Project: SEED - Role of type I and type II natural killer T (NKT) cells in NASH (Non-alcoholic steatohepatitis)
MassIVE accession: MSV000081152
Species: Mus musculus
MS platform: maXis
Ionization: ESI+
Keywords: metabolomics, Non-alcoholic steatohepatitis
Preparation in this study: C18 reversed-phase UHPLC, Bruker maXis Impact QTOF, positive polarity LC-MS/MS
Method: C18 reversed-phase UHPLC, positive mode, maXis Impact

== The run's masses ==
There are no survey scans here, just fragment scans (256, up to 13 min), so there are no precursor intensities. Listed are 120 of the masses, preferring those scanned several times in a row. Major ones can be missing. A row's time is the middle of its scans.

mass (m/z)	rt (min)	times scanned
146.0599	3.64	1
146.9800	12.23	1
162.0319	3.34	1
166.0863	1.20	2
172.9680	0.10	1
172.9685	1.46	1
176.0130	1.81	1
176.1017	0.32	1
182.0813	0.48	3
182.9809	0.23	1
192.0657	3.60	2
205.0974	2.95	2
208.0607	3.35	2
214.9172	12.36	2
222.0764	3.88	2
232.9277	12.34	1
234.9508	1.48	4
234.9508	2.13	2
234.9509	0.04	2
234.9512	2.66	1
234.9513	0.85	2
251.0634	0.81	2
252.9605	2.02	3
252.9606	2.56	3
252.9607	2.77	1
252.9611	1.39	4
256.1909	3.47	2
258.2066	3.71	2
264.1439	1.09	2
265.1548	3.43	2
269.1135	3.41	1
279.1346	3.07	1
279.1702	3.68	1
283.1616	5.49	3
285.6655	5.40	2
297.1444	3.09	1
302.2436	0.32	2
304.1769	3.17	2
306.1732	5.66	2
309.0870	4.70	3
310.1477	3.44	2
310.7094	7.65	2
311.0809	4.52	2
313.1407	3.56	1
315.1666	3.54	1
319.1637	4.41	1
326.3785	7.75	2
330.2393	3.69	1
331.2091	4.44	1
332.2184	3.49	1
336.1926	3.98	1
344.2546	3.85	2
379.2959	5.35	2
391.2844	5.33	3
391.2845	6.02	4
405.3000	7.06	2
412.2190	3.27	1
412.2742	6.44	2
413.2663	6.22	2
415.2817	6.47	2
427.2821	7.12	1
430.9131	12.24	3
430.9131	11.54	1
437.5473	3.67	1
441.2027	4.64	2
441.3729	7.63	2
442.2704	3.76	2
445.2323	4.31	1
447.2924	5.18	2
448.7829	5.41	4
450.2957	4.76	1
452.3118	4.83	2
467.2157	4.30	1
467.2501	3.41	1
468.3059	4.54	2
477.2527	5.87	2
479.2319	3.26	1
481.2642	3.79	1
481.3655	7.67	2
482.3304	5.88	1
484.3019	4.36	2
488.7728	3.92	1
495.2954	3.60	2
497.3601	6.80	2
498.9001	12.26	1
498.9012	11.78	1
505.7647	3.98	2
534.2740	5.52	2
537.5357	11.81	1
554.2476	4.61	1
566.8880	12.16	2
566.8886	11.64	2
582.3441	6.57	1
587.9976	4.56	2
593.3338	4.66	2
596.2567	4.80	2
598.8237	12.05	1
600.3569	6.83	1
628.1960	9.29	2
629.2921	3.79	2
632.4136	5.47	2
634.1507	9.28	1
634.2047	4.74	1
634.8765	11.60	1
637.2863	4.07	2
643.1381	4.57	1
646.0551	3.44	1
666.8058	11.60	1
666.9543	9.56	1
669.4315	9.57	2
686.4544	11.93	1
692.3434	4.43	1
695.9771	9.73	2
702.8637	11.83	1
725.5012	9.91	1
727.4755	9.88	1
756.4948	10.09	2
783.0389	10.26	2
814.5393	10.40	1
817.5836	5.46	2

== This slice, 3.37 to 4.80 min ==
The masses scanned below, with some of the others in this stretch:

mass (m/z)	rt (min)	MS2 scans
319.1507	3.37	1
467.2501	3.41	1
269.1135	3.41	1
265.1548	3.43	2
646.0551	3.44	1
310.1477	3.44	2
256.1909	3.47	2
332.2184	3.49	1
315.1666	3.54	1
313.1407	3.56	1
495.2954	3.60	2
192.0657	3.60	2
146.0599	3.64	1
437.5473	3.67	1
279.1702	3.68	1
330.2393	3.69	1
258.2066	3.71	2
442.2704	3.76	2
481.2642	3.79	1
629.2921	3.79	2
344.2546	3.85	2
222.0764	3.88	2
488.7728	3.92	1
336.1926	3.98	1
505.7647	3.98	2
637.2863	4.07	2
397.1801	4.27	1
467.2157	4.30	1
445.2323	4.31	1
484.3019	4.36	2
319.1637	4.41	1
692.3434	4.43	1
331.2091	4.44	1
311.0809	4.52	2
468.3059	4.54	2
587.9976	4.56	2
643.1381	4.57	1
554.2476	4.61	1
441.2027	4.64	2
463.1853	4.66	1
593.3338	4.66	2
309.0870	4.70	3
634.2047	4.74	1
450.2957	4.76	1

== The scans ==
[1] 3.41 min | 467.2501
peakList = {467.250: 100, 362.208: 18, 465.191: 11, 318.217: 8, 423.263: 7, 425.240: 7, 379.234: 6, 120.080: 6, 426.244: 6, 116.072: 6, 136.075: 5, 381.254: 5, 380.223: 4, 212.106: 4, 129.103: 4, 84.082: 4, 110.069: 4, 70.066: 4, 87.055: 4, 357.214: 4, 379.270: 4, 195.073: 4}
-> Mass differences fit C2H2O to 425.240. Small ions: 87.055 C3H7N2O+, 70.066 C4H8N+. Often a marker: 70.066 (proline immonium); isomers are possible.

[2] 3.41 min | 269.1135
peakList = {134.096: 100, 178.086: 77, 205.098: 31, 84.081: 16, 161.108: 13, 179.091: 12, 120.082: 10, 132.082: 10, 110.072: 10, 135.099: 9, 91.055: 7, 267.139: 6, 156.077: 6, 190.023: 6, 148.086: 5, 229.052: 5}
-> Tentatively Ser-Tyr, NC(CO)C(=O)NC(Cc1ccc(O)cc1)C(=O)O or a related isomer (C12H16N2O5, [M+H]+). The call may need more than this one scan. Estimated probability 0.56.
Peak assignments:
  205.098: C11H13N2O2+ loss of CH2O2 + H2O
  178.086: C10H12NO2+ loss of C2H5NO3
  161.108: C10H13N2+ loss of C2H4O5
  134.096: C9H12N+ loss of C3H5NO5
  132.082: C9H10N+ loss of C3H7NO5
  120.082: C8H10N+ loss of C4H7NO5
  91.055: C7H7+ loss of C5H10N2O5
  84.081: C5H10N+ loss of C7H7NO5
Ranked candidates for C12H16N2O5 [M+H]+:
  Ser-Tyr, NC(CO)C(=O)NC(Cc1ccc(O)cc1)C(=O)O, p=0.42
  none of these, p=0.58

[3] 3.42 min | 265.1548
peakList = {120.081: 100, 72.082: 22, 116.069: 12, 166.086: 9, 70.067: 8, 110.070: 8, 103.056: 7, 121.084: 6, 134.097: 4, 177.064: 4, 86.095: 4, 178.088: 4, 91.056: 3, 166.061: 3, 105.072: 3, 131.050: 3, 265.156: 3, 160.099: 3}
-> Ion C14H21N2O3+, likely [M+H]+ of C14H20N2O3; structure open. Estimated probability 0.92. Class: Carboxylic acids and derivatives. A better scan would help confirm this.
Peak assignments:
  265.156: C14H21N2O3+ precursor
  166.086: C9H12NO2+ loss of C5H9NO
  134.097: C9H12N+ loss of C5H9NO3
  120.081: C8H10N+ loss of C6H11NO3
  72.082: C4H10N+ loss of C10H11NO3

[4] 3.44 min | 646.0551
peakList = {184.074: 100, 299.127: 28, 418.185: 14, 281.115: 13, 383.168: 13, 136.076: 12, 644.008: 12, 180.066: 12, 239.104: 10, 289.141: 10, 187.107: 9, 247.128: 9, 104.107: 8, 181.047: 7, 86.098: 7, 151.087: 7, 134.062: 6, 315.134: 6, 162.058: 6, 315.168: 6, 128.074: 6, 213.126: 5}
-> Small ions: 151.087 C8H11N2O+, 136.076 C8H10NO+, 104.107 C5H14NO+.

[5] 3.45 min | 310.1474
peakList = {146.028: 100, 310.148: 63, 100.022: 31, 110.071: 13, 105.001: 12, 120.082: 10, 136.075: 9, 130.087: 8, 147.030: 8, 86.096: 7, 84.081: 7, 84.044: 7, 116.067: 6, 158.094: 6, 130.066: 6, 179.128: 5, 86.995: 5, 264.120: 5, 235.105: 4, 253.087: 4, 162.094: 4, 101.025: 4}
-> Tentative formulas, best first: C16H24NO3S+, score 0.51. Top candidate: [M+H]+ of C16H23NO3S. If C16H24NO3S+: peaks explained: 162.094 C7H16NOS+, 146.028 C5H8NO2S+, 136.075 C8H10NO+, 130.087 C6H12NO2+, 130.066 C9H8N+, 105.001 C3H5O2S+, 100.022 C4H6NS+, 86.096 C5H12N+, 84.081 C5H10N+, 84.044 C4H6NO+.

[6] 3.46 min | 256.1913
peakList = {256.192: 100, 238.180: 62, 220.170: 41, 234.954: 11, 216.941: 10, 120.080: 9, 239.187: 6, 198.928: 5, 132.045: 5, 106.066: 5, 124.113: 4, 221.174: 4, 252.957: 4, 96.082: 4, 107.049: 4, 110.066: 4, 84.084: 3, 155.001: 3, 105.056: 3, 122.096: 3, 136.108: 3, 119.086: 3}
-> Tentative composition C14H26NO3+. Estimated probability 0.64.
Peak assignments:
  256.192: C14H26NO3+ precursor
  238.180: C14H24NO2+ loss of H2O
  220.170: C14H22NO+ loss of 2 H2O
  122.096: C8H12N+ loss of C6H14O3
  120.080: C8H10N+
  119.086: C9H11+
  107.049: C7H7O+
  96.082: C6H10N+ loss of C8H16O3

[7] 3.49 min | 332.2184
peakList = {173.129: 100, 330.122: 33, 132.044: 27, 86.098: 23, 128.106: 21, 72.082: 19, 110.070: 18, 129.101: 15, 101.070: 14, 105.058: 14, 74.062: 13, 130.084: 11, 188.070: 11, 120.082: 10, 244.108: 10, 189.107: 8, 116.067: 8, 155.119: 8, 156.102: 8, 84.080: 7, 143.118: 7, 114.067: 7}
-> Tentative composition C15H30N3O5+. Estimated probability 0.54.
Peak assignments:
  173.129: C8H17N2O2+ loss of C7H13NO3
  156.102: C8H14NO2+ loss of C7H16N2O3
  155.119: C8H15N2O+ loss of C7H15NO4
  143.118: C7H15N2O+ loss of C8H15NO4
  132.044: C8H6NO+
  128.106: C7H14NO+
  120.082: C8H10N+
  105.058: C7H7N+•
  101.070: C4H9N2O+
  84.080: C5H10N+
Ranked candidates for C15H29N3O5 [M+H]+:
  Ser-Ile-Ile, CCC(C)C(NC(=O)C(NC(=O)C(N)CO)C(C)CC)C(=O)O, p=0.20
  Thr-Val-Ile, CCC(C)C(NC(=O)C(NC(=O)C(N)C(C)O)C(C)C)C(=O)O, p=0.09
  Thr-Val-Leu, CC(C)CC(NC(=O)C(NC(=O)C(N)C(C)O)C(C)C)C(=O)O, p=0.08
  Ser-Ile-Leu, CCC(C)C(NC(=O)C(N)CO)C(=O)NC(CC(C)C)C(=O)O, p=0.03
  none of these, p=0.60

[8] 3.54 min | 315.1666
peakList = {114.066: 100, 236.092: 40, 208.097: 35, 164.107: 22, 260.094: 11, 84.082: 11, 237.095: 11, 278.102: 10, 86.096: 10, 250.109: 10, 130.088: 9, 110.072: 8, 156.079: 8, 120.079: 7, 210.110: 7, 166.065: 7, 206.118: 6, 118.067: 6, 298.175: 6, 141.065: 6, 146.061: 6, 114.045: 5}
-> Small ions: 164.107 C10H14NO+, 114.066 C4H8N3O+, 110.072 C5H8N3+, 86.096 C5H12N+.

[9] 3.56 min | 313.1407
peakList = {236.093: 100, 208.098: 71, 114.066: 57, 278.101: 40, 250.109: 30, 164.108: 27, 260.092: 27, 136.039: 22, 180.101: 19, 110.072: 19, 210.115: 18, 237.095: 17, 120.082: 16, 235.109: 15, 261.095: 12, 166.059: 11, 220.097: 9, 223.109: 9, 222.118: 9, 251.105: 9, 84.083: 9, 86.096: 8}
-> Tentative composition C14H21N2O6+. A better scan would help confirm this. Estimated probability 0.58.
Peak assignments:
  260.092: C14H14NO4+ loss of 2 H2O + NH3
  236.093: C12H14NO4+ loss of C2H7NO2
  220.097: C12H14NO3+ loss of C2H7NO3
  208.098: C11H14NO3+ loss of C3H7NO3
  164.108: C10H14NO+ loss of C4H7NO5
  136.039: C7H6NO2+ loss of C7H15NO4
  86.096: C5H12N+

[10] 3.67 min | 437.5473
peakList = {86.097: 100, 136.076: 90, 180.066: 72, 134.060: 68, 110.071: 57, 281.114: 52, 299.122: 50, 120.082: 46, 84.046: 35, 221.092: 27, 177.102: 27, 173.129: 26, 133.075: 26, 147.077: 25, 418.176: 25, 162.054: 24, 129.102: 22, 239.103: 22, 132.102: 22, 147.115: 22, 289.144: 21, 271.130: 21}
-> Small ions: 147.077 C5H11N2O3+, 136.076 C8H10NO+, 132.102 C6H14NO2+, 120.082 C8H10N+, 110.071 C5H8N3+, 86.097 C5H12N+. Often a marker: 136.076 (tyrosine immonium), 120.082 (phenylalanine immonium), 110.071 (histidine immonium); isomers are possible.

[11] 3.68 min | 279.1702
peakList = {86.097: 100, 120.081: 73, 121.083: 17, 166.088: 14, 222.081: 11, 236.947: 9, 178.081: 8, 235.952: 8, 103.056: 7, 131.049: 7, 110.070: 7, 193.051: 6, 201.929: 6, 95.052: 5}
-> Tentatively Phenylalanylisoleucine, CCC(C)C(NC(=O)C(N)Cc1ccccc1)C(=O)O or a related isomer (C15H22N2O3, [M+H]+). A better scan would help confirm this. Estimated probability 0.52.
Peak assignments:
  131.049: C9H7O+ loss of C6H16N2O2
  120.081: C8H10N+ loss of C7H13NO3
  86.097: C5H12N+ loss of C10H11NO3

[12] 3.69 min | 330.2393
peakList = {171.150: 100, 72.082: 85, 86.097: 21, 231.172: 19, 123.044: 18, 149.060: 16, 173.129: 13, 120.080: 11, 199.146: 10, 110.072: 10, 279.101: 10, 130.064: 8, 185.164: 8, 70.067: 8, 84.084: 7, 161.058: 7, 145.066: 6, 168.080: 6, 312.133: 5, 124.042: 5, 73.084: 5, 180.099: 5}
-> Ion C16H32N3O4+, likely [M+H]+ of C16H31N3O4; structure open. A better scan would help confirm this. Estimated probability 0.92.
Peak assignments:
  185.164: C10H21N2O+ loss of C6H11NO3
  180.099: C5H14N3O4+ loss of C11H18
  173.129: C8H17N2O2+ loss of C8H15NO2
  149.060: C9H9O2+
  145.066: C10H9O+
  123.044: C7H7O2+
  120.080: C8H10N+
  110.072: C5H8N3+
  86.097: C5H12N+
  72.082: C4H10N+

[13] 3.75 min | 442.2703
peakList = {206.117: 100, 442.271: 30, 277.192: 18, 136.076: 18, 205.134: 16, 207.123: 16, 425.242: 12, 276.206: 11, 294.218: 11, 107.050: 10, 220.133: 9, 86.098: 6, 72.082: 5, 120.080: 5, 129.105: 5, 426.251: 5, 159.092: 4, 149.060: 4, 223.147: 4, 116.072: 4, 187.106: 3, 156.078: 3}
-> Ion C25H36N3O4+, likely [M+H]+ of C25H35N3O4; structure open. Estimated probability 0.84.
Peak assignments:
  442.271: C25H36N3O4+ precursor
  294.218: C16H28N3O2+ loss of C9H8O2
  277.192: C16H25N2O2+ loss of C9H11NO2
  220.133: C13H18NO2+
  206.117: C12H16NO2+
  205.134: C12H17N2O+
  136.076: C8H10NO+
  120.080: C8H10N+
  107.050: C7H7O+
Ranked candidates for C25H35N3O4 [M+H]+:
  NCCCCN(CCCNC(=O)CCc1ccc(O)cc1)C(=O)CCc1ccc(O)cc1 (in silico), p=0.11
  O=C(CCc1ccc(O)cc1)NCCCCNCCCNC(=O)CCc1ccc(O)cc1 (in silico), p=0.05
  none of these, p=0.84

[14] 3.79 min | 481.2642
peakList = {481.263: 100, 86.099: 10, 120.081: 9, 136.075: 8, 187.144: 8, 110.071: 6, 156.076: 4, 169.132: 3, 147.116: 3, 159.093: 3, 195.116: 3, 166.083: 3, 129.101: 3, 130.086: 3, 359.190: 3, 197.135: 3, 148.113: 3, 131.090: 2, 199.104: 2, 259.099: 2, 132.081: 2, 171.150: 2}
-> Ion C21H38N4NaO7+, likely [M+Na]+ of C21H38N4O7; structure open. Another ion of the same compound would help confirm this. Estimated probability 0.71.
Peak assignments:
  481.263: C21H38N4NaO7+ precursor
  359.190: C13H28N4NaO6+ loss of C8H10O
  259.099: C18H13NO+•
  199.104: C4H15N4O5+
  187.144: C9H19N2O2+
  171.150: C9H19N2O+
  169.132: C7H18N2NaO+
  148.113: C10H14N+
  147.116: C11H15+
  136.075: C8H10NO+
  132.081: C9H10N+
  130.086: C6H12NO2+
  129.101: C6H13N2O+
  120.081: C8H10N+
  110.071: C5H8N3+

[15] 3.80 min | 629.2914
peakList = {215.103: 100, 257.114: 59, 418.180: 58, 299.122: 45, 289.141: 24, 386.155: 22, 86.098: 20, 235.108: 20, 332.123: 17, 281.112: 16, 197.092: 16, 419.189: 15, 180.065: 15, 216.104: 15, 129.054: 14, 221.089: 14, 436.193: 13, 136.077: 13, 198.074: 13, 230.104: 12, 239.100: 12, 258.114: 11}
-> Small ions: 129.054 C6H9O3+.

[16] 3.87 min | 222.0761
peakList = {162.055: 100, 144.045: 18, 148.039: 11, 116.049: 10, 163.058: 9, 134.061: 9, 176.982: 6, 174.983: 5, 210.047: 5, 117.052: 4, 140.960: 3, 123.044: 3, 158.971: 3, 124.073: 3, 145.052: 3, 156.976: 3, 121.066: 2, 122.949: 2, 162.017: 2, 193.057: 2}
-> Ion C11H12NO4+, likely [M+H]+ of C11H11NO4; structure open. Estimated probability 0.92. Class: Indoles and derivatives. A better scan would help confirm this.
Peak assignments:
  162.055: C9H8NO2+ loss of C2H4O2
  148.039: C8H6NO2+ loss of C3H6O2
  144.045: C9H6NO+ loss of C2H6O3
  134.061: C8H8NO+ loss of C3H4O3
  116.049: C8H6N+ loss of C3H6O4
Ranked candidates for C11H11NO4 [M+H]+:
  3,5-dihydroxy-3-(2-oxopropyl)-1H-indol-2-one, CC(=O)CC1(O)C(=O)Nc2ccc(O)cc21, p=0.19
  Methyl 5-hydroxyoxindole-3-acetate, COC(=O)CC1C(=O)Nc2ccc(O)cc21, p=0.14
  (7-hydroxy-2-oxo-3,4-dihydro-1H-quinolin-3-yl) acetate, CC(=O)OC1Cc2ccc(O)cc2NC1=O, p=0.03
  none of these, p=0.64

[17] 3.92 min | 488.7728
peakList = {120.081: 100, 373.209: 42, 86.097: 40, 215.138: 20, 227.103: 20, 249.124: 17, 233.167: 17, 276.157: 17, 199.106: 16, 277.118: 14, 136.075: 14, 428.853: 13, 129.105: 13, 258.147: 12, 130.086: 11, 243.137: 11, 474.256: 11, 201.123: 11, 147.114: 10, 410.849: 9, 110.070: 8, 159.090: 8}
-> Small ions: 120.081 C8H10N+, 86.097 C5H12N+. Often a marker: 120.081 (phenylalanine immonium), 86.097 (leucine or isoleucine immonium); isomers are possible.

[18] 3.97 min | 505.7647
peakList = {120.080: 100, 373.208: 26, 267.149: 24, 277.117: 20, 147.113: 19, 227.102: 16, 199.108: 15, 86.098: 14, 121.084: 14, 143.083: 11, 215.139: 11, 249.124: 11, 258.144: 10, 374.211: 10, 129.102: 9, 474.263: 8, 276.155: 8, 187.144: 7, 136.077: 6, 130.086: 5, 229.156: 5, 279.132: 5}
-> Small ions: 147.113 C6H15N2O2+, 130.086 C6H12NO2+, 129.102 C6H13N2O+, 120.080 C8H10N+. Often a marker: 120.080 (phenylalanine immonium); isomers are possible.

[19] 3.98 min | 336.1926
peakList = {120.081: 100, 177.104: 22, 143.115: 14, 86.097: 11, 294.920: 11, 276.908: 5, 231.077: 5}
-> Tentatively Gly-Leu-Phe, CC(C)CC(NC(=O)CN)C(=O)NC(Cc1ccccc1)C(=O)O or a related isomer (C17H25N3O4, [M+H]+). A better scan would help confirm this. Estimated probability 0.51.
Peak assignments:
  120.081: C8H10N+
  86.097: C5H12N+
Ranked candidates for C17H25N3O4 [M+H]+:
  Gly-Leu-Phe, CC(C)CC(NC(=O)CN)C(=O)NC(Cc1ccccc1)C(=O)O, p=0.16
  Leu-Gly-Phe, CC(C)CC(N)C(=O)NCC(=O)NC(Cc1ccccc1)C(=O)O, p=0.05
  Gly-Ile-Phe, CCC(C)C(NC(=O)CN)C(=O)NC(Cc1ccccc1)C(=O)O, p=0.04
  Gly-Phe-Leu, CC(C)CC(NC(=O)C(Cc1ccccc1)NC(=O)CN)C(=O)O, p=0.03
  none of these, p=0.72

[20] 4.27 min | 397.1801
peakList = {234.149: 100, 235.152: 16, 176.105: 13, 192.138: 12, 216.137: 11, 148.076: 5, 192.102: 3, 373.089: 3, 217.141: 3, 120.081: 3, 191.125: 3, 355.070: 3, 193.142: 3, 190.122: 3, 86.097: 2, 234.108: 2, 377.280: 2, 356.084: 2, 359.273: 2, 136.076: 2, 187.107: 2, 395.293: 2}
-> Tentative composition C19H29N2O5S+. Estimated probability 0.81.
Peak assignments:
  234.149: C14H20NO2+ loss of C5H9NO3S
  192.138: C12H18NO+
  148.076: C9H10NO+

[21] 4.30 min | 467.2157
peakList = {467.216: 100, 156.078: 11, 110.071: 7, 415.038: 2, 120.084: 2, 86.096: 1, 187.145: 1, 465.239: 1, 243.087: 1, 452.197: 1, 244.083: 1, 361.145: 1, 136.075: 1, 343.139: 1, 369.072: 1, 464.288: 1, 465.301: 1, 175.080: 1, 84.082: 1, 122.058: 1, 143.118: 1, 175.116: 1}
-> Tentatively JBIR-94, COc1cc(CCC(=O)NCCCCNC(=O)CCc2ccc(O)c(OC)c2)ccc1O (C24H32N2O6, [M+Na]+). Another ion of the same compound would help confirm this. Estimated probability 0.61.
Peak assignments:
  467.216: C24H32N2NaO6+ precursor
  361.145: C23H21O4+
  244.083: C10H14NO6+
  243.087: C11H15O6+
  156.078: C9H11NNa+
  143.118: C7H15N2O+
  122.058: C5H9NNaO+
  86.096: C5H12N+

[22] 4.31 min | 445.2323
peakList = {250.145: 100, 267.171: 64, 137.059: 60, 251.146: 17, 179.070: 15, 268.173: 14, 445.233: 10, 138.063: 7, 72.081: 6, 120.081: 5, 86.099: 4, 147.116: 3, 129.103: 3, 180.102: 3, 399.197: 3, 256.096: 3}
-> Appears at about the same time as scan 21, and the two masses fit one molecule, C24H32N2O6, as [M+Na]+ there and [M+H]+ here. Tentatively JBIR-94, COc1cc(CCC(=O)NCCCCNC(=O)CCc2ccc(O)c(OC)c2)ccc1O (C24H32N2O6, [M+H]+). Estimated probability 0.66.
Peak assignments:
  445.233: C24H33N2O6+ precursor
  267.171: C14H23N2O3+ loss of C10H10O3
  250.145: C14H20NO3+ loss of C10H13NO3
  179.070: C10H11O3+
  137.059: C8H9O2+
  120.081: C8H10N+
  72.081: C4H10N+
Ranked candidates for C24H32N2O6 [M+H]+:
  JBIR-94, COc1cc(CCC(=O)NCCCCNC(=O)CCc2ccc(O)c(OC)c2)ccc1O, p=0.66
  none of these, p=0.34

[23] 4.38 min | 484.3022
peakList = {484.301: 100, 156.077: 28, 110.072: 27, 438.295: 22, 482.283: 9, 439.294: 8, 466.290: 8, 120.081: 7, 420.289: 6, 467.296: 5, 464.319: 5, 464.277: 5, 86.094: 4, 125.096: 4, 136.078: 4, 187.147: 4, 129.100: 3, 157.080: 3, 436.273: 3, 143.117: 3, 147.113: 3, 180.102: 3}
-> Small ions: 156.077 C6H10N3O2+, 147.113 C6H15N2O2+, 125.096 C8H13O+, 120.081 C8H10N+. Often a marker: 120.081 (phenylalanine immonium); isomers are possible.

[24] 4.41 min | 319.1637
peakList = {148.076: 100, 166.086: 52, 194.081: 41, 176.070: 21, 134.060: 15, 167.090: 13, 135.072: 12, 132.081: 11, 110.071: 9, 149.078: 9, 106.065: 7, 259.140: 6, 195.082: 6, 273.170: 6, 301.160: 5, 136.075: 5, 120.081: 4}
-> Ion C17H23N2O4+, likely [M+H]+ of C17H22N2O4; structure open. Estimated probability 0.87.
Peak assignments:
  194.081: C10H12NO3+ loss of C7H11NO
  176.070: C10H10NO2+ loss of C7H13NO2
  166.086: C9H12NO2+ loss of C8H11NO2
  148.076: C9H10NO+ loss of C8H13NO3
  134.060: C8H8NO+ loss of C9H15NO3
  132.081: C9H10N+ loss of C8H13NO4
  120.081: C8H10N+ loss of C9H13NO4
  106.065: C7H8N+

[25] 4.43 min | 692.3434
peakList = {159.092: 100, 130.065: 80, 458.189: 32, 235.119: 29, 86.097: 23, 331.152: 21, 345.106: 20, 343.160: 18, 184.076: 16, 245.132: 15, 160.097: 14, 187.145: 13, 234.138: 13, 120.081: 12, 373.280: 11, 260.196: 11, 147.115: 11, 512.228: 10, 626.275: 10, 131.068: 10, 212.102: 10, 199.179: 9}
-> Small ions: 159.092 C10H11N2+, 130.065 C9H8N+, 120.081 C8H10N+. Often a marker: 159.092 (tryptophan immonium), 130.065 (indole methylene); isomers are possible.

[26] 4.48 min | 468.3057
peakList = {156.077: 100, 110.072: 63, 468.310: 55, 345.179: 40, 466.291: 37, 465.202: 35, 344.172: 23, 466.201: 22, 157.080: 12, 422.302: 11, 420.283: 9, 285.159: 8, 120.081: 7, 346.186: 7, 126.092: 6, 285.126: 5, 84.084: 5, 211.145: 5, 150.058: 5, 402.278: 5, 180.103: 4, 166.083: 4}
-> Ion C24H42N3O6+, likely [M+H]+ of C24H41N3O6; structure open. A better scan would help confirm this. Estimated probability 0.77.
Peak assignments:
  468.310: C24H42N3O6+ precursor
  422.302: C23H40N3O4+ loss of CH2O2
  211.145: C11H19N2O2+
  180.103: C10H14NO2+
  166.083: C4H12N3O4+
  156.077: C6H10N3O2+
  126.092: C7H12NO+
  120.081: C8H10N+
  110.072: C5H8N3+
Ranked candidates for C24H41N3O6 [M+H]+:
  CCCCCCCCC1OOC(CCCCCCCC(=O)NC(Cc2cnc[nH]2)C(=O)O)O1 (in silico), p=0.11
  none of these, p=0.89

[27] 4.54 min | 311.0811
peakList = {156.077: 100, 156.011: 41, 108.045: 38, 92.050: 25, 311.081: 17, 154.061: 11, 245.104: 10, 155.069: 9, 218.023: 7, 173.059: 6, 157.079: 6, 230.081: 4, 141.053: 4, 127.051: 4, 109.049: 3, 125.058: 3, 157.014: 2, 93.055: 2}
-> [M+H]+ of C12H14N4O4S, probably Sulfadimethoxine, COc1cc(NS(=O)(=O)c2ccc(N)cc2)nc(OC)n1. Estimated probability 0.79. Class: Benzene and substituted derivatives.
Peak assignments:
  311.081: C12H15N4O4S+ precursor
  245.104: C12H13N4O2+ loss of H2O2S
  218.023: C6H8N3O4S+ loss of C6H7N
  156.077: C6H10N3O2+ loss of C6H5NO2S
  156.011: C6H6NO2S+ loss of C6H9N3O2
  154.061: C6H8N3O2+ loss of C6H7NO2S
  108.045: C6H6NO+
  92.050: C6H6N+
Ranked candidates for C12H14N4O4S [M+H]+:
  Sulfadimethoxine, COc1cc(NS(=O)(=O)c2ccc(N)cc2)nc(OC)n1, p=0.79
  sulphamoprine, COc1cc(OC)nc(NS(=O)(=O)c2ccc(N)cc2)n1, p=0.09
  Sulfadoxine, COc1ncnc(NS(=O)(=O)c2ccc(N)cc2)c1OC, p=0.05
  none of these, p=0.07

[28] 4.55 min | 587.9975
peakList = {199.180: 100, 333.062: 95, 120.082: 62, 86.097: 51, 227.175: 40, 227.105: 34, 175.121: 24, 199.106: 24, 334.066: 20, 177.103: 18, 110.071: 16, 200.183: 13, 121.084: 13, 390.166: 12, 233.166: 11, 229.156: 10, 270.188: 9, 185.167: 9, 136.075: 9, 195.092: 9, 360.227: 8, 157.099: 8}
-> Small ions: 110.071 C5H8N3+. Often a marker: 110.071 (histidine immonium); isomers are possible.

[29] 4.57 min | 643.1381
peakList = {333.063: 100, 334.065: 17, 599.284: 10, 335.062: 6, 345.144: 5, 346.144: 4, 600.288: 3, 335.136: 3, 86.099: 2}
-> Elutes with scan 27, and together they fit one molecule, C12H14N4O4S, as [M+H]+ there and [2M+Na]+ here. So this ion is probably C24H28N8NaO8S2+.

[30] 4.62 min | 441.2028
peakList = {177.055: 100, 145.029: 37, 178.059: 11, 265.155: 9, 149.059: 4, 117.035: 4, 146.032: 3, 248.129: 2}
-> [M+H]+ of Diferuloyl putrescine (C24H28N2O6); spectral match. COc1cc(C=CC(=O)NCCCCNC(=O)C=Cc2ccc(O)c(OC)c2)ccc1O.
Peak assignments:
  265.155: C14H21N2O3+ loss of C10H8O3
  248.129: C14H18NO3+ loss of C10H11NO3
  177.055: C10H9O3+ feruloyl acylium
  149.059: C9H9O2+
  145.029: C9H5O2+

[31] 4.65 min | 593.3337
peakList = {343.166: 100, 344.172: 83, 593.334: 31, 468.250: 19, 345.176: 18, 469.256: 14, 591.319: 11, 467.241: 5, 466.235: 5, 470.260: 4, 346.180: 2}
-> Ion C33H45N4O6+, likely [M+H]+ of C33H44N4O6; structure open. Estimated probability 0.88.
Peak assignments:
  593.334: C33H45N4O6+ precursor
  469.256: C26H35N3O5+•
  468.250: C26H34N3O5+ loss of C7H11NO
  466.235: C26H32N3O5+ loss of C7H13NO
  344.172: C19H24N2O4+•
  343.166: C19H23N2O4+
Ranked candidates for C33H44N4O6 [M+H]+:
  CCC1=C(C)C(=O)NC1CC1=NC(=Cc2[nH]c(CC3NC(=O)C(CC)C3C)c(C)c2CCC(=O)O)C(CCC(=O)O)=C1C (in silico), p=0.12
  CCC=C(C)C(Cc1[nH]c(C=C2N=C(CC3NC(=O)C(C)=C3CC)C(C)=C2CCC(=O)O)c(CCC(=O)O)c1C)NC=O, p=0.04
  none of these, p=0.84

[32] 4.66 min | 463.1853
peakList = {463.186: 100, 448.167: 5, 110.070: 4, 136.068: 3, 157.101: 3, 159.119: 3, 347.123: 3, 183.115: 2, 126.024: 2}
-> Elutes with scan 30, and together they fit one molecule, C24H28N2O6, as [M+H]+ there and [M+Na]+ here. The ion is then C24H28N2NaO6+.

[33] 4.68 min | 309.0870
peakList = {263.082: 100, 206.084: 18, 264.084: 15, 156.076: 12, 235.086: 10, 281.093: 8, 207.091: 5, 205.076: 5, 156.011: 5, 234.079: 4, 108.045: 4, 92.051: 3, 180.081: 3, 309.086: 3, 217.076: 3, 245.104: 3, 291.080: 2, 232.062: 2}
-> [M+H]+ of C17H12N2O4, probably Flazin, O=C(O)c1cc2c([nH]c3ccccc32)c(-c2ccc(CO)o2)n1. Estimated probability 0.80.
Peak assignments:
  309.086: C17H13N2O4+ precursor
  281.093: C16H13N2O3+ loss of CO
  263.082: C16H11N2O2+ loss of CH2O2
  235.086: C15H11N2O+ loss of C2H2O3
  206.084: C14H10N2+•
  205.076: C14H9N2+ loss of C3H4O4
Ranked candidates for C17H12N2O4 [M+H]+:
  Flazin, O=C(O)c1cc2c([nH]c3ccccc32)c(-c2ccc(CO)o2)n1, p=0.80
  none of these, p=0.20

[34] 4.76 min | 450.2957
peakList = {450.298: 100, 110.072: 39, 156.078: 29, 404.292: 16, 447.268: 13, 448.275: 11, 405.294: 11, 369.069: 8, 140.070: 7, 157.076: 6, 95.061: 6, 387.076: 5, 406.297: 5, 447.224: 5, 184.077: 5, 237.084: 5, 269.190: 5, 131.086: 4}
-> Ion C24H40N3O5+, likely [M+H]+ of C24H39N3O5; structure open. Estimated probability 0.78.
Peak assignments:
  450.298: C24H40N3O5+ precursor
  404.292: C23H38N3O3+ loss of CH2O2
  269.190: C19H25O+ loss of C5H15N3O4
  184.077: C12H10NO+
  157.076: C10H9N2+
  140.070: C7H10NO2+
  131.086: C10H11+
  110.072: C5H8N3+
  95.061: C5H7N2+

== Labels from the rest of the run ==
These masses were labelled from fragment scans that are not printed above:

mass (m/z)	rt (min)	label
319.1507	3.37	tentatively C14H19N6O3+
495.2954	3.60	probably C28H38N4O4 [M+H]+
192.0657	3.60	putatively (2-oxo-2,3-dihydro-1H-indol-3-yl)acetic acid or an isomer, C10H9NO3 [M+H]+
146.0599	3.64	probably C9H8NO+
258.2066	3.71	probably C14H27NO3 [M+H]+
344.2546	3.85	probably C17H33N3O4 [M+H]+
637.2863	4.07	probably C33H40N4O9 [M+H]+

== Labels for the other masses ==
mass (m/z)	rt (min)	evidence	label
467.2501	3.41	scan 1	unassigned
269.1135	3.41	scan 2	tentatively Ser-Tyr or an isomer, C12H16N2O5 [M+H]+
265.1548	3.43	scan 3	probably C14H20N2O3 [M+H]+
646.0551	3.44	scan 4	unassigned
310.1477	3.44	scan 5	unassigned
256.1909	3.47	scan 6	tentatively C14H26NO3+
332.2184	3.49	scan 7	tentatively C15H30N3O5+
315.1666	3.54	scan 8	unassigned
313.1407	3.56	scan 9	tentatively C14H21N2O6+
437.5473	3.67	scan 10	unassigned
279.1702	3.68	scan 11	tentatively Phenylalanylisoleucine or an isomer, C15H22N2O3 [M+H]+
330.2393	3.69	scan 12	probably C16H31N3O4 [M+H]+
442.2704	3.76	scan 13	probably C25H35N3O4 [M+H]+
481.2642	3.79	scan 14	probably C21H38N4O7 [M+Na]+
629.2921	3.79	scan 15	unassigned
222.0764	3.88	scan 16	probably C11H11NO4 [M+H]+
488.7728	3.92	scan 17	unassigned
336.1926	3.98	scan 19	tentatively Gly-Leu-Phe or an isomer, C17H25N3O4 [M+H]+
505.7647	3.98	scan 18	unassigned
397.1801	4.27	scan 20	tentatively C19H29N2O5S+
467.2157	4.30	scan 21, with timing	probably [M+Na]+ of the molecule that gives 445.2323 (tentatively JBIR-94)
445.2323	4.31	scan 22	tentatively JBIR-94, C24H32N2O6 [M+H]+
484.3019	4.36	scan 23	unassigned
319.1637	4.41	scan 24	probably C17H22N2O4 [M+H]+
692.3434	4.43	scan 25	unassigned
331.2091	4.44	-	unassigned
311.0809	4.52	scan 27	likely Sulfadimethoxine, C12H14N4O4S [M+H]+, often an added standard
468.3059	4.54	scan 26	probably C24H41N3O6 [M+H]+
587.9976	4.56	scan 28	unassigned
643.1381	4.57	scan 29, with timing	probably [2M+Na]+ of the molecule that gives 311.0809 (likely Sulfadimethoxine), often an added standard
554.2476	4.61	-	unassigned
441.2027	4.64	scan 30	putatively Diferuloyl putrescine, C24H28N2O6 [M+H]+
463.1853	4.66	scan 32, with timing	probably [M+Na]+ of the molecule that gives 441.2027 (putatively Diferuloyl putrescine)
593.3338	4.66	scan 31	probably C33H44N4O6 [M+H]+
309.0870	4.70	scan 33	likely Flazin, C17H12N2O4 [M+H]+
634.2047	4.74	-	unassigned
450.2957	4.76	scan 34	probably C24H39N3O5 [M+H]+

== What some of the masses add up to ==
- At 4.31 min, 2 masses probably come from one molecule, tentatively JBIR-94 (C24H32N2O6): 445.2323 [M+H]+ and 467.2157 [M+Na]+.
- At 4.52 min, 2 masses probably come from one molecule, likely Sulfadimethoxine (C12H14N4O4S), often an added standard: 311.0809 [M+H]+ and 643.1381 [2M+Na]+.
- At 4.64 min, 2 masses probably come from one molecule, putatively Diferuloyl putrescine (C24H28N2O6): 441.2027 [M+H]+ and 463.1853 [M+Na]+.